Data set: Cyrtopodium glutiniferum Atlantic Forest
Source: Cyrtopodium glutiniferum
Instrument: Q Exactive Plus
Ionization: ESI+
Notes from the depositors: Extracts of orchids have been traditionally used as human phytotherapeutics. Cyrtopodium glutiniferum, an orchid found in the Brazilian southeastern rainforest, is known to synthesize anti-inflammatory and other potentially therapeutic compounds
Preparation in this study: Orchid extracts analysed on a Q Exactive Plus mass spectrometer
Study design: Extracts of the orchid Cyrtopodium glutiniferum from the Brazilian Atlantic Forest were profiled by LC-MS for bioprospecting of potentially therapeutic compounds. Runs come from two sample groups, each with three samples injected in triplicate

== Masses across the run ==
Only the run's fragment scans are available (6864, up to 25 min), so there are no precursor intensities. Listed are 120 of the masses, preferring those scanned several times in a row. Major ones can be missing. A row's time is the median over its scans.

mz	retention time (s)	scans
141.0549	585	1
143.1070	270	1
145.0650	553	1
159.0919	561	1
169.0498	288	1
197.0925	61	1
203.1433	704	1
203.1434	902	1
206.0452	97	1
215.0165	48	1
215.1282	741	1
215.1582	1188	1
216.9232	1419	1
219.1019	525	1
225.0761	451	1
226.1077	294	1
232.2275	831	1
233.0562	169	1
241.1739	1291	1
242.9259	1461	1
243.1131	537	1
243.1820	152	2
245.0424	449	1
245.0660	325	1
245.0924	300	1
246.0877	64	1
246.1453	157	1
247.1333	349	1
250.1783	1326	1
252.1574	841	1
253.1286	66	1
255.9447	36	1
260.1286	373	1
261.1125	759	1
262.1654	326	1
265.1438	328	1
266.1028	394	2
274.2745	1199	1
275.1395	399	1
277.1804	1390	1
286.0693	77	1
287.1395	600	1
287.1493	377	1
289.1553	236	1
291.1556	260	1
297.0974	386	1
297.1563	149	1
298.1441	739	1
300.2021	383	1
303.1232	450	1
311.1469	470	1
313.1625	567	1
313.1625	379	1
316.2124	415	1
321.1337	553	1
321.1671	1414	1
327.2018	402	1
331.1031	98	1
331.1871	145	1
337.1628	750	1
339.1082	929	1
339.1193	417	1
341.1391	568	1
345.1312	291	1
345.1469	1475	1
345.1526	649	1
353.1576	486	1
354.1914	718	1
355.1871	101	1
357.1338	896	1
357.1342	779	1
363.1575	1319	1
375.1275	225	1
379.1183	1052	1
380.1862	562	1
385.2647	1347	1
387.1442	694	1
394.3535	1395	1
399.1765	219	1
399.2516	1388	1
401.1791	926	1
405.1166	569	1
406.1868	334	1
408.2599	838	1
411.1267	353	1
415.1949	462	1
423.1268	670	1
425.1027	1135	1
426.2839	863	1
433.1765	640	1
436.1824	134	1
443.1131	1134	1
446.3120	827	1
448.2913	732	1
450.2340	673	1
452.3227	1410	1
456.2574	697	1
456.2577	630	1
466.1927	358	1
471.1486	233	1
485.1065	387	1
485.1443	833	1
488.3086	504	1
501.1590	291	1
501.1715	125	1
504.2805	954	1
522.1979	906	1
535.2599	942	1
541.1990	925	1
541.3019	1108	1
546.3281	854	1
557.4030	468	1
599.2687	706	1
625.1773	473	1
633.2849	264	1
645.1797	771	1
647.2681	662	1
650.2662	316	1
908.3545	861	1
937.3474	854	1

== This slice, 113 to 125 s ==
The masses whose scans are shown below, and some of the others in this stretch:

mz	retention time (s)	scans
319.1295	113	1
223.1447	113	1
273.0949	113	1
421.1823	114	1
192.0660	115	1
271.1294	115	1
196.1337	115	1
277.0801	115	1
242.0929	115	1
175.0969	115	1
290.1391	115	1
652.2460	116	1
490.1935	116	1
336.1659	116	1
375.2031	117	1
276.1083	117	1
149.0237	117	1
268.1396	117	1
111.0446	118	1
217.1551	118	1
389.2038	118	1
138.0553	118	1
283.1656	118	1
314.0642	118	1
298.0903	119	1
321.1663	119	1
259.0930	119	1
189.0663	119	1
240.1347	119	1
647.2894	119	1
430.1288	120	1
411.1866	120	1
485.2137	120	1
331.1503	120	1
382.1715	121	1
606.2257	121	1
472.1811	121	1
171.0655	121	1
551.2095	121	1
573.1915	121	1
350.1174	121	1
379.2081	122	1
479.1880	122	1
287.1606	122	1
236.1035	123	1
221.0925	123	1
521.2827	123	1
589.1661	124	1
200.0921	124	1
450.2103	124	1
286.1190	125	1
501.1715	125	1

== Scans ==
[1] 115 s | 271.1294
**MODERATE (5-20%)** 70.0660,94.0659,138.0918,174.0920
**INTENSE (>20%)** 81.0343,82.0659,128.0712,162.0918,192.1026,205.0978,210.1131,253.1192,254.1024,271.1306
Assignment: The ion is C12H19N2O5+. Confidence 0.97.
Peaks:
  m/z 271.1306 precursor
  m/z 253.1192 C12H17N2O4+ (loss of H2O)
  m/z 210.1131 C11H16NO3+ (loss of CH3NO2)
  m/z 205.0978 C11H13N2O2+
  m/z 192.1026 C11H14NO2+ (loss of CH5NO3)
  m/z 174.0920 C11H12NO+
  m/z 162.0918 C10H12NO+ (loss of C2H7NO4)
  m/z 138.0918 C8H12NO+ (loss of C4H7NO4)
  m/z 128.0712 C6H10NO2+ (loss of C6H9NO3)
  m/z 94.0659 C6H8N+ (loss of C6H11NO5)
  m/z 82.0659 C5H8N+ (loss of C7H11NO5)
  m/z 81.0343 C5H5O+ (loss of C7H14N2O4)
  m/z 70.0660 C4H8N+

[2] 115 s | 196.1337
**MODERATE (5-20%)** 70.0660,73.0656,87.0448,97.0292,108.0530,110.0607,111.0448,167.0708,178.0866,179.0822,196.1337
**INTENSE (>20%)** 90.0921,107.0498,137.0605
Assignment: The ion is C11H18NO2+. Confidence 1.00.
Peaks:
  m/z 196.1337 precursor
  m/z 137.0605 C8H9O2+ (loss of C3H9N)
  m/z 111.0448 C6H7O2+ (loss of C5H11N)
  m/z 110.0607 C6H8NO+ (loss of C5H10O)
  m/z 107.0498 C7H7O+ (loss of C4H11NO)
  m/z 97.0292 C5H5O2+ (loss of C6H13N)
  m/z 90.0921 C4H12NO+ (loss of C7H6O)
  m/z 87.0448 C4H7O2+ (loss of C7H11N)
  m/z 73.0656 C4H9O+ (loss of C7H9NO)
  m/z 70.0660 C4H8N+ (loss of C7H10O2)

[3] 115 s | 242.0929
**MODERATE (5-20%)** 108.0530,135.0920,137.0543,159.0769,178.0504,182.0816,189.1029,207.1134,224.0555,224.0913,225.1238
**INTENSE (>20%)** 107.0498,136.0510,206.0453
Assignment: Candidate ion formulas, none certain: C13H12N3O2+, score 0.62. Top candidate: [M+H]+ of C13H11N3O2. Under C13H12N3O2+: fragment formulas: 136.0510 C6H6N3O+, 107.0498 C7H7O+.

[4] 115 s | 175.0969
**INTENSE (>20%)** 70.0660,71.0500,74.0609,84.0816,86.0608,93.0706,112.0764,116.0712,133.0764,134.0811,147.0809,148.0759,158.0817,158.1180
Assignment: Small ions: 133.0764 C8H9N2+, 116.0712 C5H10NO2+, 112.0764 C6H10NO+, 84.0816 C5H10N+, 70.0660 C4H8N+. Possible markers: 84.0816 (lysine or pipecolate immonium), 70.0660 (proline immonium).

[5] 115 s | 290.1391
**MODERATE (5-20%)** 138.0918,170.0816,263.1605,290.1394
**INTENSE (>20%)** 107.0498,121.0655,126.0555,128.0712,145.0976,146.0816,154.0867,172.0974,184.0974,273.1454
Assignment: The ion is C16H20NO4+. Confidence 1.00.
Peaks:
  m/z 290.1394 precursor
  m/z 184.0974 C9H14NO3+ (loss of C7H6O)
  m/z 172.0974 C8H14NO3+ (loss of C8H6O)
  m/z 170.0816 C8H12NO3+ (loss of C8H8O)
  m/z 154.0867 C8H12NO2+ (loss of C8H8O2)
  m/z 146.0816 C6H12NO3+ (loss of C10H8O)
  m/z 138.0918 C8H12NO+ (loss of C8H8O3)
  m/z 128.0712 C6H10NO2+ (loss of C10H10O2)
  m/z 126.0555 C6H8NO2+ (loss of C10H12O2)
  m/z 121.0655 C8H9O+ (loss of C8H11NO3)
  m/z 107.0498 C7H7O+ (loss of C9H13NO3)

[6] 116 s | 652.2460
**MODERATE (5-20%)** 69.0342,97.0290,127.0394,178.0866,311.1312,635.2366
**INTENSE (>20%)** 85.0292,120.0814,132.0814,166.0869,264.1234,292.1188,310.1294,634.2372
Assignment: C27H42NO17+; most likely C27H41NO17 as [M+H]+. No structure assigned. Confidence 0.99.
Peaks:
  m/z 634.2372 C27H40NO16+ (loss of H2O)
  m/z 310.1294 C15H20NO6+
  m/z 292.1188 C15H18NO5+
  m/z 178.0866 C10H12NO2+
  m/z 166.0869 C9H12NO2+
  m/z 132.0814 C9H10N+
  m/z 127.0394 C6H7O3+
  m/z 120.0814 C8H10N+
  m/z 97.0290 C5H5O2+
  m/z 85.0292 C4H5O2+
  m/z 69.0342 C4H5O+

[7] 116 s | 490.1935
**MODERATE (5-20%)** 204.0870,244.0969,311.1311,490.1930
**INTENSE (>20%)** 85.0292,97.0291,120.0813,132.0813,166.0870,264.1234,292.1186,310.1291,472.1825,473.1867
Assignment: C21H32NO12+; most likely C21H31NO12 as [M+H]+. No structure assigned. Confidence 0.96.
Possible structures for C21H31NO12 [M+H]+ (probability):
  O=C(O)C(Cc1ccccc1)NCC1(O)OCC(O)C(OC2OC(CO)C(O)C(O)C2O)C1O: 0.19
  O=C(O)C(Cc1ccccc1)NCC1(O)OC(CO)C(OC2OC(CO)C(O)C(O)C2O)C1O (in silico): 0.05
  none of these: 0.76
Peaks:
  m/z 490.1930 precursor
  m/z 472.1825 C21H30NO11+ (loss of H2O)
  m/z 292.1186 C15H18NO5+ (loss of C6H14O7)
  m/z 204.0870 C8H14NO5+
  m/z 166.0870 C9H12NO2+
  m/z 132.0813 C9H10N+
  m/z 120.0813 C8H10N+
  m/z 97.0291 C5H5O2+
  m/z 85.0292 C4H5O2+

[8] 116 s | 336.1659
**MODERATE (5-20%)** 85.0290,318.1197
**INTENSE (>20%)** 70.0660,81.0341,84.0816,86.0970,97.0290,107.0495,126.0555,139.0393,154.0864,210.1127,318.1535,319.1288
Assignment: Small ions: 126.0555 C6H8NO2+, 107.0495 C7H7O+, 97.0290 C5H5O2+, 86.0970 C5H12N+, 85.0290 C4H5O2+, 84.0816 C5H10N+, 81.0341 C5H5O+. Possible markers: 86.0970 (leucine or isoleucine immonium), 84.0816 (lysine or pipecolate immonium).

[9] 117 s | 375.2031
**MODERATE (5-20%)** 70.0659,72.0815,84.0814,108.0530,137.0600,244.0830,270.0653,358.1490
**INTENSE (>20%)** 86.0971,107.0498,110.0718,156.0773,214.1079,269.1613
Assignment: Best ion formula, uncertain: C19H27N4O4+. Confidence 0.53.
Peaks:
  m/z 269.1613 C12H21N4O3+ (loss of C7H6O)
  m/z 214.1079 C10H16NO4+ (loss of C9H11N3)
  m/z 156.0773 C6H10N3O2+
  m/z 137.0600 C8H9O2+
  m/z 110.0718 C5H8N3+
  m/z 107.0498 C7H7O+
  m/z 86.0971 C5H12N+
  m/z 84.0814 C5H10N+
  m/z 72.0815 C4H10N+
  m/z 70.0659 C4H8N+

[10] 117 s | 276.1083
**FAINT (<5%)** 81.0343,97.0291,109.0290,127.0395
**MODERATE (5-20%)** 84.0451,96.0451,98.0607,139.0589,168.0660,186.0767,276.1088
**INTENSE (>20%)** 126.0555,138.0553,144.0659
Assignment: The ion is C11H18NO7+. Confidence 1.00. Likely class: Organooxygen compounds.
Peaks:
  m/z 276.1088 precursor
  m/z 186.0767 C8H12NO4+ (loss of C3H6O3)
  m/z 168.0660 C8H10NO3+ (loss of C3H8O4)
  m/z 144.0659 C6H10NO3+ (loss of C5H8O4)
  m/z 138.0553 C7H8NO2+ (loss of C4H10O5)
  m/z 126.0555 C6H8NO2+ (loss of C5H10O5)
  m/z 109.0290 C6H5O2+ (loss of C5H13NO5)
  m/z 98.0607 C5H8NO+ (loss of C6H10O6)
  m/z 97.0291 C5H5O2+ (loss of C6H13NO5)
  m/z 96.0451 C5H6NO+ (loss of C6H12O6)
  m/z 84.0451 C4H6NO+ (loss of C7H12O6)

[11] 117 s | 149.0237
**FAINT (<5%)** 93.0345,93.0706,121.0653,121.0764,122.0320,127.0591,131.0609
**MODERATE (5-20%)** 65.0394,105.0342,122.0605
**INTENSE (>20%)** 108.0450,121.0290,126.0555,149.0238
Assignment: Best ion formula, uncertain: C8H5O3+. May be an in-source fragment.

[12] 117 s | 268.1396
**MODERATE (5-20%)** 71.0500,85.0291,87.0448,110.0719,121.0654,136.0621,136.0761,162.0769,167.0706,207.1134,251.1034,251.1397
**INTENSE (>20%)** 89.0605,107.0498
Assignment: Best ion formula, uncertain: C10H22NO7+. This spectrum alone may not be enough to confirm it. Confidence 0.71.
Peaks:
  m/z 167.0706 C9H11O3+
  m/z 162.0769 C6H12NO4+ (loss of C4H10O3)
  m/z 121.0654 C8H9O+
  m/z 107.0498 C7H7O+
  m/z 89.0605 C4H9O2+ (loss of C6H13NO5)
  m/z 87.0448 C4H7O2+ (loss of C6H15NO5)
  m/z 85.0291 C4H5O2+
  m/z 71.0500 C4H7O+ (loss of C6H15NO6)

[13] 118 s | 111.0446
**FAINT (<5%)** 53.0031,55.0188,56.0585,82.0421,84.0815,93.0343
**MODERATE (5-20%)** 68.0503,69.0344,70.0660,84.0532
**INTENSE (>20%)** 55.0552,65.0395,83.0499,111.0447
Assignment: C6H7O2+; most likely C6H6O2 as [M+H]+. No structure assigned. Confidence 0.94.
Possible structures for C6H6O2 [M+H]+ (probability):
  2-Furanacetaldehyde, O=CCc1ccco1: 0.12
  Hydroquinone, Oc1ccc(O)cc1: 0.05
  Resorcinol, Oc1cccc(O)c1: 0.04
  2-(furan-3-yl)acetaldehyde, O=CCc1ccoc1: 0.03
  none of these: 0.76
Peaks:
  m/z 111.0447 precursor
  m/z 83.0499 C5H7O+ (loss of CO)
  m/z 69.0344 C4H5O+ (loss of C2H2O)
  m/z 65.0395 C5H5+ (loss of CH2O2)
  m/z 55.0552 C4H7+ (loss of C2O2)

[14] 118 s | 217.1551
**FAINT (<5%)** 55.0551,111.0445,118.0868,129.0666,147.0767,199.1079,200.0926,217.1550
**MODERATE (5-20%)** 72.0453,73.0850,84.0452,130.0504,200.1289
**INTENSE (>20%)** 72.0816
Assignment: The ion is C10H21N2O3+. Confidence 1.00. Likely class: Carboxylic acids and derivatives.
Peaks:
  m/z 217.1550 precursor
  m/z 200.1289 C10H18NO3+ (loss of NH3)
  m/z 130.0504 C5H8NO3+ (loss of C5H13N)
  m/z 129.0666 C5H9N2O2+ (loss of C5H12O)
  m/z 84.0452 C4H6NO+ (loss of C6H15NO2)
  m/z 72.0816 C4H10N+ (loss of C6H11NO3)
  m/z 72.0453 C3H6NO+ (loss of C7H15NO2)

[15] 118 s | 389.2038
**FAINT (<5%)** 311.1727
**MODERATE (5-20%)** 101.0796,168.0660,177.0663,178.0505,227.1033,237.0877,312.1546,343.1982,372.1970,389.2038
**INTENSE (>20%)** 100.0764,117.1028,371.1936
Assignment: C16H29N4O7+; most likely C16H28N4O7 as [M+H]+. No structure assigned. Confidence 0.94.
Possible structures for C16H28N4O7 [M+H]+ (probability):
  CC(=O)NCCCNC(=O)CC(O)(CC(=O)NCCCNC(C)=O)C(=O)O (in silico): 0.21
  none of these: 0.79
Peaks:
  m/z 389.2038 precursor
  m/z 371.1936 C16H27N4O6+ (loss of H2O)
  m/z 311.1727 C14H23N4O4+ (loss of C2H6O3)
  m/z 227.1033 C10H15N2O4+ (loss of C6H14N2O3)
  m/z 178.0505 C9H8NO3+
  m/z 177.0663 C9H9N2O2+
  m/z 168.0660 C8H10NO3+
  m/z 117.1028 C5H13N2O+
  m/z 100.0764 C5H10NO+

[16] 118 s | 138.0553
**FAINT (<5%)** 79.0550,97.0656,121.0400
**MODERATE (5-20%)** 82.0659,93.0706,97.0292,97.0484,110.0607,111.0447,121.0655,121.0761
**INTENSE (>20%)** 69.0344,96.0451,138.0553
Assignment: The ion is C7H8NO2+. Confidence 1.00.
Peaks:
  m/z 138.0553 precursor
  m/z 111.0447 C6H7O2+ (loss of HCN)
  m/z 110.0607 C6H8NO+ (loss of CO)
  m/z 97.0292 C5H5O2+ (loss of C2H3N)
  m/z 96.0451 C5H6NO+ (loss of C2H2O)
  m/z 82.0659 C5H8N+ (loss of C2O2)
  m/z 79.0550 C6H7+ (loss of CHNO2)
  m/z 69.0344 C4H5O+ (loss of C3H3NO)

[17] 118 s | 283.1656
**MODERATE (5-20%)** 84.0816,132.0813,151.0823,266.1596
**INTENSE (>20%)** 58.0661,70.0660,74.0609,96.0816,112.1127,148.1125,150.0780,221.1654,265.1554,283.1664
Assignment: Best ion formula, uncertain: C14H23N2O4+. Confidence 0.90.
Peaks:
  m/z 283.1664 precursor
  m/z 265.1554 C14H21N2O3+ (loss of H2O)
  m/z 221.1654 C13H21N2O+ (loss of CH2O3)
  m/z 148.1125 C10H14N+ (loss of C4H9NO4)
  m/z 132.0813 C9H10N+ (loss of C5H13NO4)
  m/z 112.1127 C7H14N+ (loss of C7H9NO4)
  m/z 96.0816 C6H10N+ (loss of C8H13NO4)
  m/z 84.0816 C5H10N+ (loss of C9H13NO4)
  m/z 74.0609 C3H8NO+
  m/z 70.0660 C4H8N+
  m/z 58.0661 C3H8N+

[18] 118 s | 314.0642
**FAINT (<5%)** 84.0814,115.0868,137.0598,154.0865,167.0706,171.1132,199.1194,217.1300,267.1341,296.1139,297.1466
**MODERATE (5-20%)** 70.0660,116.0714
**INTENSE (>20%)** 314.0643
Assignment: Best ion formula, uncertain: C11H17KNO7+. Another ion of the same compound would help confirm this. Confidence 0.84.
Peaks:
  m/z 314.0643 precursor
  m/z 167.0706 C9H11O3+ (loss of C2H6KNO4)
  m/z 154.0865 C8H12NO2+ (loss of C3H5KO5)
  m/z 137.0598 C8H9O2+ (loss of C3H8KNO5)
  m/z 116.0714 C5H10NO2+ (loss of C6H7KO5)
  m/z 84.0814 C5H10N+
  m/z 70.0660 C4H8N+

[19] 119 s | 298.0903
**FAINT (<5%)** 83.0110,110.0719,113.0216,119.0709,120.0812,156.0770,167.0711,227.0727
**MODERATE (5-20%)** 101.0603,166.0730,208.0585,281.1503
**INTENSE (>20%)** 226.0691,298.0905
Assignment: C11H17NNaO7+; most likely C11H17NO7 as [M+Na]+. No structure assigned. Confidence 0.88.
Possible structures for C11H17NO7 [M+Na]+ (probability):
  CC(O)=NC1C2OCC(O2)C(O)C1OC(C)C(=O)O: 0.32
  CC(=O)NC1C2COC(O2)C(O)C1OC(C)C(=O)O: 0.07
  C=CC(=O)N(C(C)=O)C1C(O)OC(CO)C(O)C1O: 0.03
  none of these: 0.58
Peaks:
  m/z 298.0905 precursor
  m/z 226.0691 C8H13NNaO5+ (loss of C3H4O2)
  m/z 208.0585 C8H11NNaO4+ (loss of C3H6O3)
  m/z 167.0711 C9H11O3+ (loss of C2H6NNaO4)
  m/z 120.0812 C8H10N+ (loss of C3H7NaO7)
  m/z 119.0709 C5H11O3+ (loss of C6H6NNaO4)
  m/z 113.0216 C3H6NaO3+ (loss of C8H11NO4)
  m/z 101.0603 C5H9O2+ (loss of C6H8NNaO5)
  m/z 83.0110 C2H4NaO2+

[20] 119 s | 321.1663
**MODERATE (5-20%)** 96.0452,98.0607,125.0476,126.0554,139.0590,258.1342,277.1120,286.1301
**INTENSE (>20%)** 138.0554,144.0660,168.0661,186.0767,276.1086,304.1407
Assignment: The ion is C13H25N2O7+. Confidence 1.00. Likely class: Organooxygen compounds.
Peaks:
  m/z 304.1407 C13H22NO7+ (loss of NH3)
  m/z 286.1301 C13H20NO6+ (loss of H2O + NH3)
  m/z 276.1086 C11H18NO7+ (loss of C2H7N)
  m/z 258.1342 C12H20NO5+ (loss of CH5NO2)
  m/z 186.0767 C8H12NO4+ (loss of C5H13NO3)
  m/z 168.0661 C8H10NO3+
  m/z 144.0660 C6H10NO3+ (loss of C7H15NO4)
  m/z 138.0554 C7H8NO2+
  m/z 126.0554 C6H8NO2+ (loss of C7H17NO5)
  m/z 98.0607 C5H8NO+
  m/z 96.0452 C5H6NO+

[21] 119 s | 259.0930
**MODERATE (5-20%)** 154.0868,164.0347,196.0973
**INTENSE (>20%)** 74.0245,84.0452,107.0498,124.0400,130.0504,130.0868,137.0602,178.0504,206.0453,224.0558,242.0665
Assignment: The ion is C10H15N2O6+. Confidence 1.00.
Peaks:
  m/z 242.0665 C10H12NO6+ (loss of NH3)
  m/z 224.0558 C10H10NO5+ (loss of H2O + NH3)
  m/z 206.0453 C10H8NO4+ (loss of 2 H2O + NH3)
  m/z 178.0504 C9H8NO3+
  m/z 164.0347 C8H6NO3+
  m/z 154.0868 C8H12NO2+ (loss of C2H3NO4)
  m/z 137.0602 C8H9O2+ (loss of C2H6N2O4)
  m/z 130.0868 C6H12NO2+ (loss of C4H3NO4)
  m/z 130.0504 C5H8NO3+ (loss of C5H7NO3)
  m/z 124.0400 C6H6NO2+ (loss of C4H9NO4)
  m/z 107.0498 C7H7O+ (loss of C3H8N2O5)
  m/z 84.0452 C4H6NO+ (loss of C6H9NO5)
  m/z 74.0245 C2H4NO2+ (loss of C8H11NO4)

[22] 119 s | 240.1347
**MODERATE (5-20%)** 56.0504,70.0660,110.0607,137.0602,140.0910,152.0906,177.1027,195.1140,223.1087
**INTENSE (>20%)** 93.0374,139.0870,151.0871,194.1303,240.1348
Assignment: Best ion formula, uncertain: C11H18N3O3+. Confidence 0.88.
Peaks:
  m/z 240.1348 precursor
  m/z 223.1087 C11H15N2O3+ (loss of NH3)
  m/z 195.1140 C10H15N2O2+ (loss of CH3NO)
  m/z 194.1303 C10H16N3O+ (loss of CH2O2)
  m/z 177.1027 C10H13N2O+ (loss of CH5NO2)
  m/z 151.0871 C8H11N2O+ (loss of C3H7NO2)
  m/z 139.0870 C7H11N2O+ (loss of C4H7NO2)
  m/z 137.0602 C8H9O2+ (loss of C3H9N3O)
  m/z 110.0607 C6H8NO+ (loss of C5H10N2O2)
  m/z 70.0660 C4H8N+ (loss of C7H10N2O3)
  m/z 56.0504 C3H6N+ (loss of C8H12N2O3)

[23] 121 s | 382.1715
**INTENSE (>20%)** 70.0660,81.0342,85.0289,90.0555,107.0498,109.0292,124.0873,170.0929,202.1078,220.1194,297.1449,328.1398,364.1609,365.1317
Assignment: C15H28NO10+; most likely C15H27NO10 as [M+H]+. No structure assigned. Confidence 0.97.
Peaks:
  m/z 220.1194 C9H18NO5+ (loss of C6H10O5)
  m/z 202.1078 C9H16NO4+ (loss of C6H12O6)
  m/z 109.0292 C6H5O2+
  m/z 107.0498 C7H7O+
  m/z 90.0555 C3H8NO2+
  m/z 85.0289 C4H5O2+
  m/z 81.0342 C5H5O+
  m/z 70.0660 C4H8N+

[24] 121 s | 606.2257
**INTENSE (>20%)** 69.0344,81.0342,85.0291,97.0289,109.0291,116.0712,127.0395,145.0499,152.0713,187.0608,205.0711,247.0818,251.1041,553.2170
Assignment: The ion is C22H40NO18+. Confidence 0.99. Likely class: Organooxygen compounds.
Peaks:
  m/z 247.0818 C10H15O7+
  m/z 205.0711 C8H13O6+
  m/z 187.0608 C8H11O5+
  m/z 152.0713 C8H10NO2+
  m/z 145.0499 C6H9O4+
  m/z 127.0395 C6H7O3+
  m/z 109.0291 C6H5O2+
  m/z 97.0289 C5H5O2+
  m/z 85.0291 C4H5O2+
  m/z 81.0342 C5H5O+
  m/z 69.0344 C4H5O+

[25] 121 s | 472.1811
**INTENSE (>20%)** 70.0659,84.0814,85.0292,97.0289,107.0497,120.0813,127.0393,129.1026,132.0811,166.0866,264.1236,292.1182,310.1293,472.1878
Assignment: The ion is C21H30NO11+. Confidence 0.99.
Peaks:
  m/z 472.1878 precursor
  m/z 310.1293 C15H20NO6+ (loss of C6H10O5)
  m/z 264.1236 C14H18NO4+
  m/z 166.0866 C9H12NO2+
  m/z 132.0811 C9H10N+
  m/z 127.0393 C6H7O3+
  m/z 120.0813 C8H10N+
  m/z 107.0497 C7H7O+
  m/z 97.0289 C5H5O2+
  m/z 85.0292 C4H5O2+
  m/z 84.0814 C5H10N+
  m/z 70.0659 C4H8N+

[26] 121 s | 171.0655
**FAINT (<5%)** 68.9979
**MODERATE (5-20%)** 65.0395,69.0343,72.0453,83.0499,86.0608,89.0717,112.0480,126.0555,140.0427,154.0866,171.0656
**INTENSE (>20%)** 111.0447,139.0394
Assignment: C8H11O4+; most likely C8H10O4 as [M+H]+. No structure assigned. Confidence 0.96.
Peaks:
  m/z 171.0656 precursor
  m/z 139.0394 C7H7O3+ (loss of CH4O)
  m/z 111.0447 C6H7O2+ (loss of C2H4O2)
  m/z 83.0499 C5H7O+ (loss of C3H4O3)
  m/z 69.0343 C4H5O+ (loss of C4H6O3)
  m/z 68.9979 C3HO2+ (loss of C5H10O2)
  m/z 65.0395 C5H5+ (loss of C3H6O4)

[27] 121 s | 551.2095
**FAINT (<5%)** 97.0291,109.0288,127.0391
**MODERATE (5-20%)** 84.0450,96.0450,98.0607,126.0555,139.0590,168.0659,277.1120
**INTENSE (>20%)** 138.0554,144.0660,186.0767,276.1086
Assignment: Appears at about the same time as scan 19, and the two masses fit one molecule, C11H17NO7, as [M+Na]+ there and [2M+H]+ here. So this ion is probably C22H35N2O14+.
Peaks:
  m/z 276.1086 C11H18NO7+
  m/z 186.0767 C8H12NO4+
  m/z 168.0659 C8H10NO3+
  m/z 144.0660 C6H10NO3+
  m/z 138.0554 C7H8NO2+
  m/z 126.0555 C6H8NO2+
  m/z 98.0607 C5H8NO+
  m/z 96.0450 C5H6NO+
  m/z 84.0450 C4H6NO+

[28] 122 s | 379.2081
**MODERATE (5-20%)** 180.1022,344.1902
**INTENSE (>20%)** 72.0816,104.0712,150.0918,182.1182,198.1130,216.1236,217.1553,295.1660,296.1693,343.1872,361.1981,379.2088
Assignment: C16H31N2O8+; most likely C16H30N2O8 as [M+H]+. No structure assigned. Confidence 0.98. Likely class: Carboxylic acids and derivatives.
Possible structures for C16H30N2O8 [M+H]+ (probability):
  CC(C)C(NC(=O)C(NCC(=O)C(O)C(O)C(O)CO)C(C)C)C(=O)O (in silico): 0.12
  CC(C)C(NC(=O)C(NCC1(O)OC(CO)C(O)C1O)C(C)C)C(=O)O (in silico): 0.04
  none of these: 0.84
Peaks:
  m/z 379.2088 precursor
  m/z 361.1981 C16H29N2O7+ (loss of H2O)
  m/z 343.1872 C16H27N2O6+ (loss of 2 H2O)
  m/z 295.1660 C15H23N2O4+
  m/z 217.1553 C10H21N2O3+ (loss of C6H10O5)
  m/z 216.1236 C10H18NO4+ (loss of C6H13NO4)
  m/z 198.1130 C10H16NO3+ (loss of C6H15NO5)
  m/z 182.1182 C10H16NO2+ (loss of C6H15NO6)
  m/z 180.1022 C10H14NO2+
  m/z 150.0918 C9H12NO+
  m/z 104.0712 C4H10NO2+
  m/z 72.0816 C4H10N+

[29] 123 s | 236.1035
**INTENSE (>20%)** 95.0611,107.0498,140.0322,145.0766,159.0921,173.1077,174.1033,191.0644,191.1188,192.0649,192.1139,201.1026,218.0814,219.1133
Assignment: Best ion formula, uncertain: C11H14N3O3+. Another ion of the same compound would help confirm this.

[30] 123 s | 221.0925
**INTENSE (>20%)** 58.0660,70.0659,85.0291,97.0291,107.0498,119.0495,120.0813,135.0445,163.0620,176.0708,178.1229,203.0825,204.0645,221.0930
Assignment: The ion is C11H13N2O3+. Confidence 0.99.
Peaks:
  m/z 221.0930 precursor
  m/z 203.0825 C11H11N2O2+ (loss of H2O)
  m/z 176.0708 C10H10NO2+ (loss of CH3NO)
  m/z 135.0445 C8H7O2+ (loss of C3H6N2O)
  m/z 120.0813 C8H10N+ (loss of C3H3NO3)
  m/z 119.0495 C8H7O+ (loss of C3H6N2O2)
  m/z 107.0498 C7H7O+ (loss of C4H6N2O2)
  m/z 97.0291 C5H5O2+ (loss of C6H8N2O)
  m/z 85.0291 C4H5O2+ (loss of C7H8N2O)
  m/z 70.0659 C4H8N+ (loss of C7H5NO3)
  m/z 58.0660 C3H8N+ (loss of C8H5NO3)

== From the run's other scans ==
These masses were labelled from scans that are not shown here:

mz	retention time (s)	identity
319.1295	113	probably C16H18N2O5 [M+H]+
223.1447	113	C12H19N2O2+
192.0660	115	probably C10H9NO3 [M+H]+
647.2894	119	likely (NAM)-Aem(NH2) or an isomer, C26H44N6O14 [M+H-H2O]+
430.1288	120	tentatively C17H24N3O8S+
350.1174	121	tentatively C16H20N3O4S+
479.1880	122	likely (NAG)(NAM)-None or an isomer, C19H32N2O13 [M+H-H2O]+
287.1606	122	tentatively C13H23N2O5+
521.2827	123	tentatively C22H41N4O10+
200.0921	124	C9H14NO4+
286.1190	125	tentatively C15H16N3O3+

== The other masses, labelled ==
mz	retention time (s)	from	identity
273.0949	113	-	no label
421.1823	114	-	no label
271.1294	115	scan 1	C12H19N2O5+
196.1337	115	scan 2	C11H18NO2+
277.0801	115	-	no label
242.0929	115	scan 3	no label
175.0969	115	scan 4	no label
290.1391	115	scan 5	C16H20NO4+
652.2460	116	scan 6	probably C27H41NO17 [M+H]+
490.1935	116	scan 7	probably C21H31NO12 [M+H]+
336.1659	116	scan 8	no label
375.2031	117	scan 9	tentatively C19H27N4O4+
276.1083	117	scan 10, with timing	probably [M+H]+ of the molecule that gives 298.0903 (C11H17NO7)
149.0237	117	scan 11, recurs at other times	tentatively C8H5O3+ (perhaps background, or a peak's tail)
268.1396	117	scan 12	tentatively C10H22NO7+
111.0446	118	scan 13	probably C6H6O2 [M+H]+
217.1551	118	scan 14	C10H21N2O3+
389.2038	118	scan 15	probably C16H28N4O7 [M+H]+
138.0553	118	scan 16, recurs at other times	C7H8NO2+ (perhaps background, or a peak's tail)
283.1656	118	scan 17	tentatively C14H23N2O4+
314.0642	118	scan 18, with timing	probably [M+K]+ of the molecule that gives 298.0903 (C11H17NO7)
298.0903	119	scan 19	probably C11H17NO7 [M+Na]+
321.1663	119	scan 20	C13H25N2O7+
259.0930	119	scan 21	C10H15N2O6+
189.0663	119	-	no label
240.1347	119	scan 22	tentatively C11H18N3O3+
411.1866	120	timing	probably [M+Na]+ of the molecule that gives 389.2038 (C16H28N4O7)
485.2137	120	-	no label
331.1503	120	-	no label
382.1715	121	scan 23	probably C15H27NO10 [M+H]+
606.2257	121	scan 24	C22H40NO18+
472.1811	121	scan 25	C21H30NO11+
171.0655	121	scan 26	probably C8H10O4 [M+H]+
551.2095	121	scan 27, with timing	probably [2M+H]+ of the molecule that gives 298.0903 (C11H17NO7)
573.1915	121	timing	probably [2M+Na]+ of the molecule that gives 298.0903 (C11H17NO7)
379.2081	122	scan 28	probably C16H30N2O8 [M+H]+
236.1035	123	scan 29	tentatively C11H14N3O3+
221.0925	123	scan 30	C11H13N2O3+
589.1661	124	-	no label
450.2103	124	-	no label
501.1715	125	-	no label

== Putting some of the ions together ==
- At 118 s, 2 masses probably come from one molecule, C16H28N4O7: 389.2038 [M+H]+ and 411.1866 [M+Na]+.
- At 119 s, 5 masses probably come from one molecule, C11H17NO7: 298.0903 [M+Na]+, 276.1083 [M+H]+, 314.0642 [M+K]+, 551.2095 [2M+H]+ and 573.1915 [2M+Na]+.